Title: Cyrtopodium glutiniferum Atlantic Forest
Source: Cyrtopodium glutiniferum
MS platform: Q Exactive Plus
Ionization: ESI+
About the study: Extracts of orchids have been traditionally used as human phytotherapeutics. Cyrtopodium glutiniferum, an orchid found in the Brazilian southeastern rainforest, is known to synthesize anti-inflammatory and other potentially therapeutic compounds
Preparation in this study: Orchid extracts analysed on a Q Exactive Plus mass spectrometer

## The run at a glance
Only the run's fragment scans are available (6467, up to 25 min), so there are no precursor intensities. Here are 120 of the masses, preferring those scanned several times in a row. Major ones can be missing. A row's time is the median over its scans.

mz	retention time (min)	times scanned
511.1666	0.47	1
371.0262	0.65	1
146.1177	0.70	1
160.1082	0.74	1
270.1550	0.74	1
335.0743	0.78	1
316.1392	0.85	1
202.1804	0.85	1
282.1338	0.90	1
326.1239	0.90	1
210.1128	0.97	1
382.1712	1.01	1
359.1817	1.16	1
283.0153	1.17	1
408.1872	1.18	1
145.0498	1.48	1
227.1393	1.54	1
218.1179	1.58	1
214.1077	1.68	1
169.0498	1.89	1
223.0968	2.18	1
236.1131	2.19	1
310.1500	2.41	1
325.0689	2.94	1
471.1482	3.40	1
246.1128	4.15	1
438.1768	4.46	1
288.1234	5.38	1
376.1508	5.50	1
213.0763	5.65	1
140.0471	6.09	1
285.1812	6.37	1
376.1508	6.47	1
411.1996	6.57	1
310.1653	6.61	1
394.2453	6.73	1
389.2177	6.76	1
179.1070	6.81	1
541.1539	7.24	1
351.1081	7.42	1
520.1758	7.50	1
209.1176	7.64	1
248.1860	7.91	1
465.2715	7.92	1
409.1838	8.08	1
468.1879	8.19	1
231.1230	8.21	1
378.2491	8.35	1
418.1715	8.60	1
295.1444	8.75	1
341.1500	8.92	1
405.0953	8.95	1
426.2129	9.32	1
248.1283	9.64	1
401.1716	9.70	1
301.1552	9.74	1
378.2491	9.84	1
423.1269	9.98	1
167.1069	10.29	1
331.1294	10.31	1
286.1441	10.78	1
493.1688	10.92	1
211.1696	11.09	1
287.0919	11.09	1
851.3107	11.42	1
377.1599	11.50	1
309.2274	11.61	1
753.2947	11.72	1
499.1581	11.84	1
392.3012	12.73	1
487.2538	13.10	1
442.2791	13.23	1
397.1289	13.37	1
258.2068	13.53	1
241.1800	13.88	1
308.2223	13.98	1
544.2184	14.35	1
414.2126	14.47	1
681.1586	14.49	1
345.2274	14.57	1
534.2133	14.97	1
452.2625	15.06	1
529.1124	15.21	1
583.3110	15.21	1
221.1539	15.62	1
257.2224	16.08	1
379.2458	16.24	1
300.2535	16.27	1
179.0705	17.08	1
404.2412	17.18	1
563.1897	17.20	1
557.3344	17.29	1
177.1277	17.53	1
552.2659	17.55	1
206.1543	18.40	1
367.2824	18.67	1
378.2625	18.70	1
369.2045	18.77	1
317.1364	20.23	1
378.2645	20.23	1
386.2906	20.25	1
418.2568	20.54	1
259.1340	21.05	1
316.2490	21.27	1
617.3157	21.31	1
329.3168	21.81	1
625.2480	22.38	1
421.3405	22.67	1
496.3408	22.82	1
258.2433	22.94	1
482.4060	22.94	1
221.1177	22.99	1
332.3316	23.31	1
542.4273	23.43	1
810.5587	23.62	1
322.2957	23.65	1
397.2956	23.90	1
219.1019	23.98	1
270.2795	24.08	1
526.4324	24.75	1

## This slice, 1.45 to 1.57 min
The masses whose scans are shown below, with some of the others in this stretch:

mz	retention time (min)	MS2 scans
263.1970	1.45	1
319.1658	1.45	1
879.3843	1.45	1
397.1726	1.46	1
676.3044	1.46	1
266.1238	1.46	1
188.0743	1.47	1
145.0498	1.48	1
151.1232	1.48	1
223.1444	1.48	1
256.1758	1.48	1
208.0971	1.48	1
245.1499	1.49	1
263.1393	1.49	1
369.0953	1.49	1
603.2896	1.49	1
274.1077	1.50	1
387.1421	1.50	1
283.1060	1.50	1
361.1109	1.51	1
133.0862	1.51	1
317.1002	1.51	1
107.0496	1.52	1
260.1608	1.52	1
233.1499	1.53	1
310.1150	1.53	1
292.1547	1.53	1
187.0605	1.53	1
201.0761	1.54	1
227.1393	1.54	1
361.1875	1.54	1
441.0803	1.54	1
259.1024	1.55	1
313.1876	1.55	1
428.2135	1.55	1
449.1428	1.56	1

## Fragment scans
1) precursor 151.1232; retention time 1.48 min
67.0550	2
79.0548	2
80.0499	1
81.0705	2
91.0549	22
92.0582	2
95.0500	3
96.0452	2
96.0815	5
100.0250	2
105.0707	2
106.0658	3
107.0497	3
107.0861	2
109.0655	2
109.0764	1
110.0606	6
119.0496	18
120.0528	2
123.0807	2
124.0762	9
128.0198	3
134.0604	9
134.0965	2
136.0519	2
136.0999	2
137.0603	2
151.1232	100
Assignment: Likely formula C9H14N2 ([M+H]+, ion C9H15N2+).

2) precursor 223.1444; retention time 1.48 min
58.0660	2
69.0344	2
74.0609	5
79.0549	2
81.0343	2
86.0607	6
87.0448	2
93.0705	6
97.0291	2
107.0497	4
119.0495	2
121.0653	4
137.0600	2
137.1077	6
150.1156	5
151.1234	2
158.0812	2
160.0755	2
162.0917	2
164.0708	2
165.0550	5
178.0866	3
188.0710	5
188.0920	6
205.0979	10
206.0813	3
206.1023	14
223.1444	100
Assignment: Tentative composition C12H19N2O2+.
Peaks: 58.0660 C3H8N+ | 69.0344 C4H5O+ | 74.0609 C3H8NO+ | 79.0549 C6H7+ | 81.0343 C5H5O+ | 86.0607 C4H8NO+ | 87.0448 C4H7O2+ | 93.0705 C7H9+ | 97.0291 C5H5O2+ | 107.0497 C7H7O+ | 119.0495 C8H7O+ | 121.0653 C8H9O+ | 137.0600 C8H9O2+ (loss of C4H10N2) | 137.1077 C8H13N2+ (loss of C4H6O2) | 150.1156 C9H14N2+• | 151.1234 C9H15N2+ (loss of C3H4O2) | 160.0755 C10H10NO+ | 162.0917 C10H12NO+ (loss of C2H7NO) | 164.0708 C9H10NO2+ (loss of C3H9N) | 178.0866 C10H12NO2+ (loss of C2H7N) | 223.1444 precursor

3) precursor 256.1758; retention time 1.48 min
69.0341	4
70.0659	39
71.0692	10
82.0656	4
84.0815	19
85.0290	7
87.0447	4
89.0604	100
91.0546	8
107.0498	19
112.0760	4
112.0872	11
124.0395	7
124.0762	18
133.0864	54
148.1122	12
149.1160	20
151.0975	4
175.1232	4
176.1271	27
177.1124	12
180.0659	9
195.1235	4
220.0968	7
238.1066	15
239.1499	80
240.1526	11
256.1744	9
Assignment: Tentative composition C10H26NO6+.
Peaks: 69.0341 C4H5O+ | 70.0659 C4H8N+ | 82.0656 C5H8N+ | 84.0815 C5H10N+ | 85.0290 C4H5O2+ | 87.0447 C4H7O2+ | 89.0604 C4H9O2+ | 91.0546 C7H7+ | 107.0498 C7H7O+ | 124.0762 C7H10NO+ | 133.0864 C6H13O3+ | 151.0975 C6H15O4+ | 177.1124 C8H17O4+ | 195.1235 C8H19O5+ (loss of C2H7NO) | 239.1499 C10H23O6+ (loss of NH3) | 256.1744 precursor

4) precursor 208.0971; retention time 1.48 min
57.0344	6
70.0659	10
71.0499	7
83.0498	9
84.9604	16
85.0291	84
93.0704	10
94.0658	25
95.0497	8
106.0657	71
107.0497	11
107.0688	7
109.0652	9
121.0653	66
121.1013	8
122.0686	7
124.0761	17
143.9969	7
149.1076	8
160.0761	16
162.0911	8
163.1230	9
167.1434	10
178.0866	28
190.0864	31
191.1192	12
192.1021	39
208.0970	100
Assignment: Likely formula C11H13NO3 ([M+H]+, ion C11H14NO3+).
Peaks: 57.0344 C3H5O+ | 70.0659 C4H8N+ | 71.0499 C4H7O+ | 83.0498 C5H7O+ | 85.0291 C4H5O2+ | 93.0704 C7H9+ | 94.0658 C6H8N+ | 95.0497 C6H7O+ | 106.0657 C7H8N+ | 107.0497 C7H7O+ | 109.0652 C7H9O+ (loss of C4H5NO2) | 121.0653 C8H9O+ (loss of C3H5NO2) | 121.1013 C9H13+ (loss of C2HNO3) | 124.0761 C7H10NO+ (loss of C4H4O2) | 160.0761 C10H10NO+ (loss of CH4O2) | 178.0866 C10H12NO2+ (loss of CH2O) | 190.0864 C11H12NO2+ (loss of H2O) | 208.0970 precursor

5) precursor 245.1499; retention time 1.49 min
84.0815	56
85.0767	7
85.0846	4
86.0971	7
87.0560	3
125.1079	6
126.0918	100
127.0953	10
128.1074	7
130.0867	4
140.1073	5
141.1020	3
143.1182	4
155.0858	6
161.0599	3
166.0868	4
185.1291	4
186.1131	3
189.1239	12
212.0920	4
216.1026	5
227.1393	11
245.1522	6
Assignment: Likely formula C11H20N2O4 ([M+H]+, ion C11H21N2O4+).
Peaks: 84.0815 C5H10N+ | 85.0767 C4H9N2+ | 86.0971 C5H12N+ | 125.1079 C7H13N2+ | 126.0918 C7H12NO+ | 128.1074 C7H14NO+ | 140.1073 C8H14NO+ | 189.1239 C8H17N2O3+ (loss of C3H4O) | 227.1393 C11H19N2O3+ (loss of H2O) | 245.1522 precursor
Chance of each structure for C11H20N2O4 [M+H]+: CCC(=O)NC(CCCCNC(C)=O)C(=O)O (in silico) (12%) | not listed (88%)

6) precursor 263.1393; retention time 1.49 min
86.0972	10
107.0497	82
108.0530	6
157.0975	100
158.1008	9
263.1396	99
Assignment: Ion formula C14H19N2O3+; adduct and structure open.
Peaks: 86.0972 C5H12N+ | 107.0497 C7H7O+ | 157.0975 C7H13N2O2+ | 263.1396 precursor

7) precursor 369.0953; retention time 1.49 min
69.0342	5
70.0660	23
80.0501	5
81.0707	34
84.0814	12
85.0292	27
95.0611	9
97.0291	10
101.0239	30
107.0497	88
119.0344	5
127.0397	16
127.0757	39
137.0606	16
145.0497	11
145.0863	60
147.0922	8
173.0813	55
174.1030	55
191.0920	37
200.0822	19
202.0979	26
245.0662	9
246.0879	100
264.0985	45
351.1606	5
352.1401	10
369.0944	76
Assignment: Small ions: 174.1030 C10H12N3+, 147.0922 C9H11N2+, 145.0863 C7H13O3+, 137.0606 C8H9O2+, 127.0757 C7H11O2+, 127.0397 C6H7O3+, 107.0497 C7H7O+, 101.0239 C4H5O3+, 97.0291 C5H5O2+, 95.0611 C5H7N2+, 85.0292 C4H5O2+, 84.0814 C5H10N+, 81.0707 C6H9+.

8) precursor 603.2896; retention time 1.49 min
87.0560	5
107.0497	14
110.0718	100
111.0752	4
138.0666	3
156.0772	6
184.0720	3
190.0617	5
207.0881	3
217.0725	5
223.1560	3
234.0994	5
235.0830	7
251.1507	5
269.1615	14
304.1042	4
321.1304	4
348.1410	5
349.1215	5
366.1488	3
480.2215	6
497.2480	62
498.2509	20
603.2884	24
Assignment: Likely formula C27H38N8O8 ([M+H]+, ion C27H39N8O8+).
Peaks: 87.0560 C3H7N2O+ | 107.0497 C7H7O+ | 110.0718 C5H8N3+ | 156.0772 C6H10N3O2+ | 190.0617 C9H8N3O2+ | 234.0994 C10H12N5O2+ | 480.2215 C20H30N7O7+ | 497.2480 C20H33N8O7+ | 603.2884 precursor

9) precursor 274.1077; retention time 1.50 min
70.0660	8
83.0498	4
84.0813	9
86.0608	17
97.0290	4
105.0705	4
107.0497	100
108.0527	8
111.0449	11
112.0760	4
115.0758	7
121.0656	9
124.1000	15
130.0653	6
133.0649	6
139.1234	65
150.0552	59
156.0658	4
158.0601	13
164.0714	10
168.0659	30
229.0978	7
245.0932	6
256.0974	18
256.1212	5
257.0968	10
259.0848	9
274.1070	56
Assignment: Losses from the precursor: H2O to 256.0974. Small ions: 168.0659 C8H10NO3+, 150.0552 C8H8NO2+, 139.1234 C8H15N2+, 130.0653 C9H8N+, 121.0656 C8H9O+, 115.0758 C6H11O2+, 111.0449 C6H7O2+, 107.0497 C7H7O+, 86.0608 C4H8NO+, 84.0813 C5H10N+.

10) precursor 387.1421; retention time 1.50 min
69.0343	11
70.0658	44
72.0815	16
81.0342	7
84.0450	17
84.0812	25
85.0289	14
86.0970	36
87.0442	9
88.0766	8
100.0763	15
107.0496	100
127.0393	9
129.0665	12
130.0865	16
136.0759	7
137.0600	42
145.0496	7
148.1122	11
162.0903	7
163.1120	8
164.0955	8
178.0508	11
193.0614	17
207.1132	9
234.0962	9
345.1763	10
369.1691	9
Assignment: Small ions: 136.0759 C8H10NO+, 130.0865 C6H12NO2+, 129.0665 C5H9N2O2+, 127.0393 C6H7O3+, 107.0496 C7H7O+, 100.0763 C5H10NO+, 87.0442 C4H7O2+, 86.0970 C5H12N+, 85.0289 C4H5O2+, 84.0812 C5H10N+, 84.0450 C4H6NO+, 81.0342 C5H5O+, 72.0815 C4H10N+, 70.0658 C4H8N+, 69.0343 C4H5O+. Tentative formulas, best first: C17H19N6O5+, score 0.20.

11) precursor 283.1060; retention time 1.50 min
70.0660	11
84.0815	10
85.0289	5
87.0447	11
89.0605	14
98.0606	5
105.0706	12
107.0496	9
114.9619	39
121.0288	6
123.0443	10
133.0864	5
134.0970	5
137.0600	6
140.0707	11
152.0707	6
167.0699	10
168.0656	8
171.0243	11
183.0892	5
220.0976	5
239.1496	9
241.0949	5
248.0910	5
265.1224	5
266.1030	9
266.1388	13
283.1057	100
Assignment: Elutes with scan 5, and together they fit one molecule, C11H20N2O4, as [M+H]+ there and [M+K]+ here. That would make the ion C11H20KN2O4+.
Peaks: 70.0660 C4H8N+ | 84.0815 C5H10N+ | 85.0289 C4H5O2+ | 87.0447 C4H7O2+ | 89.0605 C4H9O2+ | 98.0606 C5H8NO+ | 105.0706 C8H9+ | 107.0496 C7H7O+ | 121.0288 C7H5O2+ | 123.0443 C7H7O2+ | 133.0864 C6H13O3+ | 134.0970 C9H12N+ | 137.0600 C8H9O2+ | 140.0707 C7H10NO2+ | 152.0707 C8H10NO2+ | 168.0656 C8H10NO3+ | 183.0892 C9H13NO3+• | 283.1057 precursor

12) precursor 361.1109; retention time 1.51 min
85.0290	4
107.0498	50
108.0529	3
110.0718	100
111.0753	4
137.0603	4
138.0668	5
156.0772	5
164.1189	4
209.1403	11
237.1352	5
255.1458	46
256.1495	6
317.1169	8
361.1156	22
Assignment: Ion formula C13H22NaO10+; adduct and structure open. This scan alone may not settle the call.

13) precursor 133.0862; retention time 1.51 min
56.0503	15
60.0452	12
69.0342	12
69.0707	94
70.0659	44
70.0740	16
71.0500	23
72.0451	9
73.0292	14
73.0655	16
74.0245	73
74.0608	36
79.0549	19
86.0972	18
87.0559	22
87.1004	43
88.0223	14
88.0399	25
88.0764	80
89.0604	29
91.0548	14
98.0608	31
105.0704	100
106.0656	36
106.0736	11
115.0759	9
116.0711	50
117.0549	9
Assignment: Losses from the precursor: 3 H2O to 79.0549, C2H4O2 to 73.0655, CH2O2 + H2O to 69.0707. Small ions: 117.0549 C5H9O3+, 115.0759 C6H11O2+, 89.0604 C4H9O2+, 88.0764 C4H10NO+, 88.0399 C3H6NO2+, 87.0559 C3H7N2O+, 74.0608 C3H8NO+, 74.0245 C2H4NO2+, 73.0655 C4H9O+, 73.0292 C3H5O2+, 72.0451 C3H6NO+, 70.0659 C4H8N+.

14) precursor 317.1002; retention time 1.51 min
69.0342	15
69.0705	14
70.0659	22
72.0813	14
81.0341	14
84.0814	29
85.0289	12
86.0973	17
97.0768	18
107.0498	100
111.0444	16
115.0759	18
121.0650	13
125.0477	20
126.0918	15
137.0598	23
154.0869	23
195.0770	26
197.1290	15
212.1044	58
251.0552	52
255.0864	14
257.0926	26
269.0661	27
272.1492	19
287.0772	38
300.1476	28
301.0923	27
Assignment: Small ions: 154.0869 C8H12NO2+, 126.0918 C7H12NO+, 121.0650 C8H9O+, 115.0759 C6H11O2+, 111.0444 C6H7O2+, 107.0498 C7H7O+, 97.0768 C5H9N2+, 86.0973 C5H12N+, 85.0289 C4H5O2+, 84.0814 C5H10N+, 81.0341 C5H5O+, 72.0813 C4H10N+, 70.0659 C4H8N+, 69.0705 C5H9+, 69.0342 C4H5O+.

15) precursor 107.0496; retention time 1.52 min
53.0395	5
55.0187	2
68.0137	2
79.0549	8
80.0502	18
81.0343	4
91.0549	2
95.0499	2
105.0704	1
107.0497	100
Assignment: Ion formula C7H7O+; adduct and structure open.
Peaks: 53.0395 C4H5+ (loss of C3H2O) | 55.0187 C3H3O+ (loss of C4H4) | 79.0549 C6H7+ (loss of CO) | 81.0343 C5H5O+ (loss of C2H2)

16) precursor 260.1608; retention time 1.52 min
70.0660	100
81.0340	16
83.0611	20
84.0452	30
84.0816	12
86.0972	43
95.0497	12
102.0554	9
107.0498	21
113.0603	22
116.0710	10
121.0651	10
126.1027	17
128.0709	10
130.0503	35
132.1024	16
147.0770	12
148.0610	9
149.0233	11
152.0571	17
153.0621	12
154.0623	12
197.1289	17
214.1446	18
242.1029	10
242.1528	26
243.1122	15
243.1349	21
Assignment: Likely formula C11H21N3O4 ([M+H]+, ion C11H22N3O4+).
Peaks: 70.0660 C4H8N+ | 81.0340 C5H5O+ | 83.0611 C4H7N2+ | 84.0452 C4H6NO+ | 84.0816 C5H10N+ | 86.0972 C5H12N+ | 95.0497 C6H7O+ | 102.0554 C4H8NO2+ | 107.0498 C7H7O+ | 113.0603 C6H9O2+ | 116.0710 C5H10NO2+ | 121.0651 C8H9O+ | 126.1027 C6H12N3+ | 128.0709 C6H10NO2+ | 130.0503 C5H8NO3+ | 132.1024 C6H14NO2+ | 147.0770 C5H11N2O3+ | 148.0610 C5H10NO4+ | 154.0623 C8H10O3+• | 197.1289 C10H17N2O2+ (loss of CH5NO2) | 243.1349 C11H19N2O4+ (loss of NH3)

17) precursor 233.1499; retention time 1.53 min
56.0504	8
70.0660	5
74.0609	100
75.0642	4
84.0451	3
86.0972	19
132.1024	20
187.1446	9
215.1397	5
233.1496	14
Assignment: Likely formula C10H20N2O4 ([M+H]+, ion C10H21N2O4+).
Peaks: 56.0504 C3H6N+ | 70.0660 C4H8N+ | 74.0609 C3H8NO+ | 86.0972 C5H12N+ | 132.1024 C6H14NO2+ | 187.1446 C9H19N2O2+ (loss of CH2O2) | 215.1397 C10H19N2O3+ (loss of H2O) | 233.1496 precursor

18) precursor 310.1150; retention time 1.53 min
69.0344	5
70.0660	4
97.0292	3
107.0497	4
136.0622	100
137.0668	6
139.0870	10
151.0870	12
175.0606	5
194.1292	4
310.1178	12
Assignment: Likely formula C12H15N5O5 ([M+H]+, ion C12H16N5O5+).
Peaks: 69.0344 C4H5O+ | 136.0622 C5H6N5+ | 139.0870 C7H11N2O+ | 151.0870 C8H11N2O+ | 175.0606 C7H11O5+ | 310.1178 precursor
Chance of each structure for C12H15N5O5 [M+H]+: CC(=O)OCC1OC(n2cnc3c(N)ncnc32)C(O)C1O (24%) | CC(=O)OC1C(O)C(CO)OC1n1cnc2c(N)ncnc21 (8%) | CC(=O)OC1C(CO)OC(n2cnc3c(N)ncnc32)C1O (6%) | not listed (62%)

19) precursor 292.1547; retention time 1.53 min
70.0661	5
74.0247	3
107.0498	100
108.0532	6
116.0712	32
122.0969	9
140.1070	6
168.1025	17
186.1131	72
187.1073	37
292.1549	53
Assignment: Likely formula C16H21NO4 ([M+H]+, ion C16H22NO4+). Class: Carboxylic acids and derivatives.
Peaks: 70.0661 C4H8N+ | 107.0498 C7H7O+ | 116.0712 C5H10NO2+ | 122.0969 C8H12N+ | 140.1070 C8H14NO+ | 168.1025 C9H14NO2+ | 186.1131 C9H16NO3+ | 292.1549 precursor

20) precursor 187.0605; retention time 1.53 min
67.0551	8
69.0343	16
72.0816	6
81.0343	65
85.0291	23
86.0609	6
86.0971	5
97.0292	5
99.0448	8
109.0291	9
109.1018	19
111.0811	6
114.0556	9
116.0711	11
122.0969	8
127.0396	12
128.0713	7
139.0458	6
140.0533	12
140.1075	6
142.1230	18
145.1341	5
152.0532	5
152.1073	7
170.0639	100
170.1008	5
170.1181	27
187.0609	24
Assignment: Tentative composition C8H11O5+. Much of the strong signal is not assigned to this ion.

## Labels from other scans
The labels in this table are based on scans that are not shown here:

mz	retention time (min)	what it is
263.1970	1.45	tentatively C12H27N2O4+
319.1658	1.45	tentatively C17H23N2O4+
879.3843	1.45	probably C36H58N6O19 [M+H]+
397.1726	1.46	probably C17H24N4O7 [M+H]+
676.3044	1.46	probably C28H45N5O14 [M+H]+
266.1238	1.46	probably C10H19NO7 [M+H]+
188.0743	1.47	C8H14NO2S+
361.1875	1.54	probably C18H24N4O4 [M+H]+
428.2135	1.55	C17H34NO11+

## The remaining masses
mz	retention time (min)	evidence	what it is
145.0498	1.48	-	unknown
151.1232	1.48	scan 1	probably C9H14N2 [M+H]+
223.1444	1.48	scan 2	tentatively C12H19N2O2+
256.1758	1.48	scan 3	tentatively C10H26NO6+
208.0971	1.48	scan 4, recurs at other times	probably C11H13NO3 [M+H]+ (perhaps background, or a peak's tail)
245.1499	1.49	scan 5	probably C11H20N2O4 [M+H]+
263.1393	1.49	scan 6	C14H19N2O3+
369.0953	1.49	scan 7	unknown
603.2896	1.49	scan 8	probably C27H38N8O8 [M+H]+
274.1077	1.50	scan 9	unknown
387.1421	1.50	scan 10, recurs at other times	unknown (perhaps background, or a peak's tail)
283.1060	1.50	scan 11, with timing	probably [M+K]+ of the molecule that gives 245.1499 (C11H20N2O4)
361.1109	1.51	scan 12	probably C13H22NaO10+
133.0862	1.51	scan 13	unknown
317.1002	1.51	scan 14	unknown
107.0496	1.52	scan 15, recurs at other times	C7H7O+ (perhaps background, or a peak's tail)
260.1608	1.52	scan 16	probably C11H21N3O4 [M+H]+
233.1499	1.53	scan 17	probably C10H20N2O4 [M+H]+
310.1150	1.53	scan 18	probably C12H15N5O5 [M+H]+
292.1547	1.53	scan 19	probably C16H21NO4 [M+H]+
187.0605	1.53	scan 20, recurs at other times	tentatively C8H11O5+ (the spectrum may be mixed) (perhaps background, or a peak's tail)
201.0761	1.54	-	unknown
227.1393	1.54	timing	probably [M+H-H2O]+ of the molecule that gives 245.1499 (C11H20N2O4)
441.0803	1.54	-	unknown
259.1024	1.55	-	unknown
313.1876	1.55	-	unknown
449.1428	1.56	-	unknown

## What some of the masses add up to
- At 1.49 min, 3 masses probably come from one molecule, C11H20N2O4: 245.1499 [M+H]+, 283.1060 [M+K]+ and 227.1393 [M+H-H2O]+.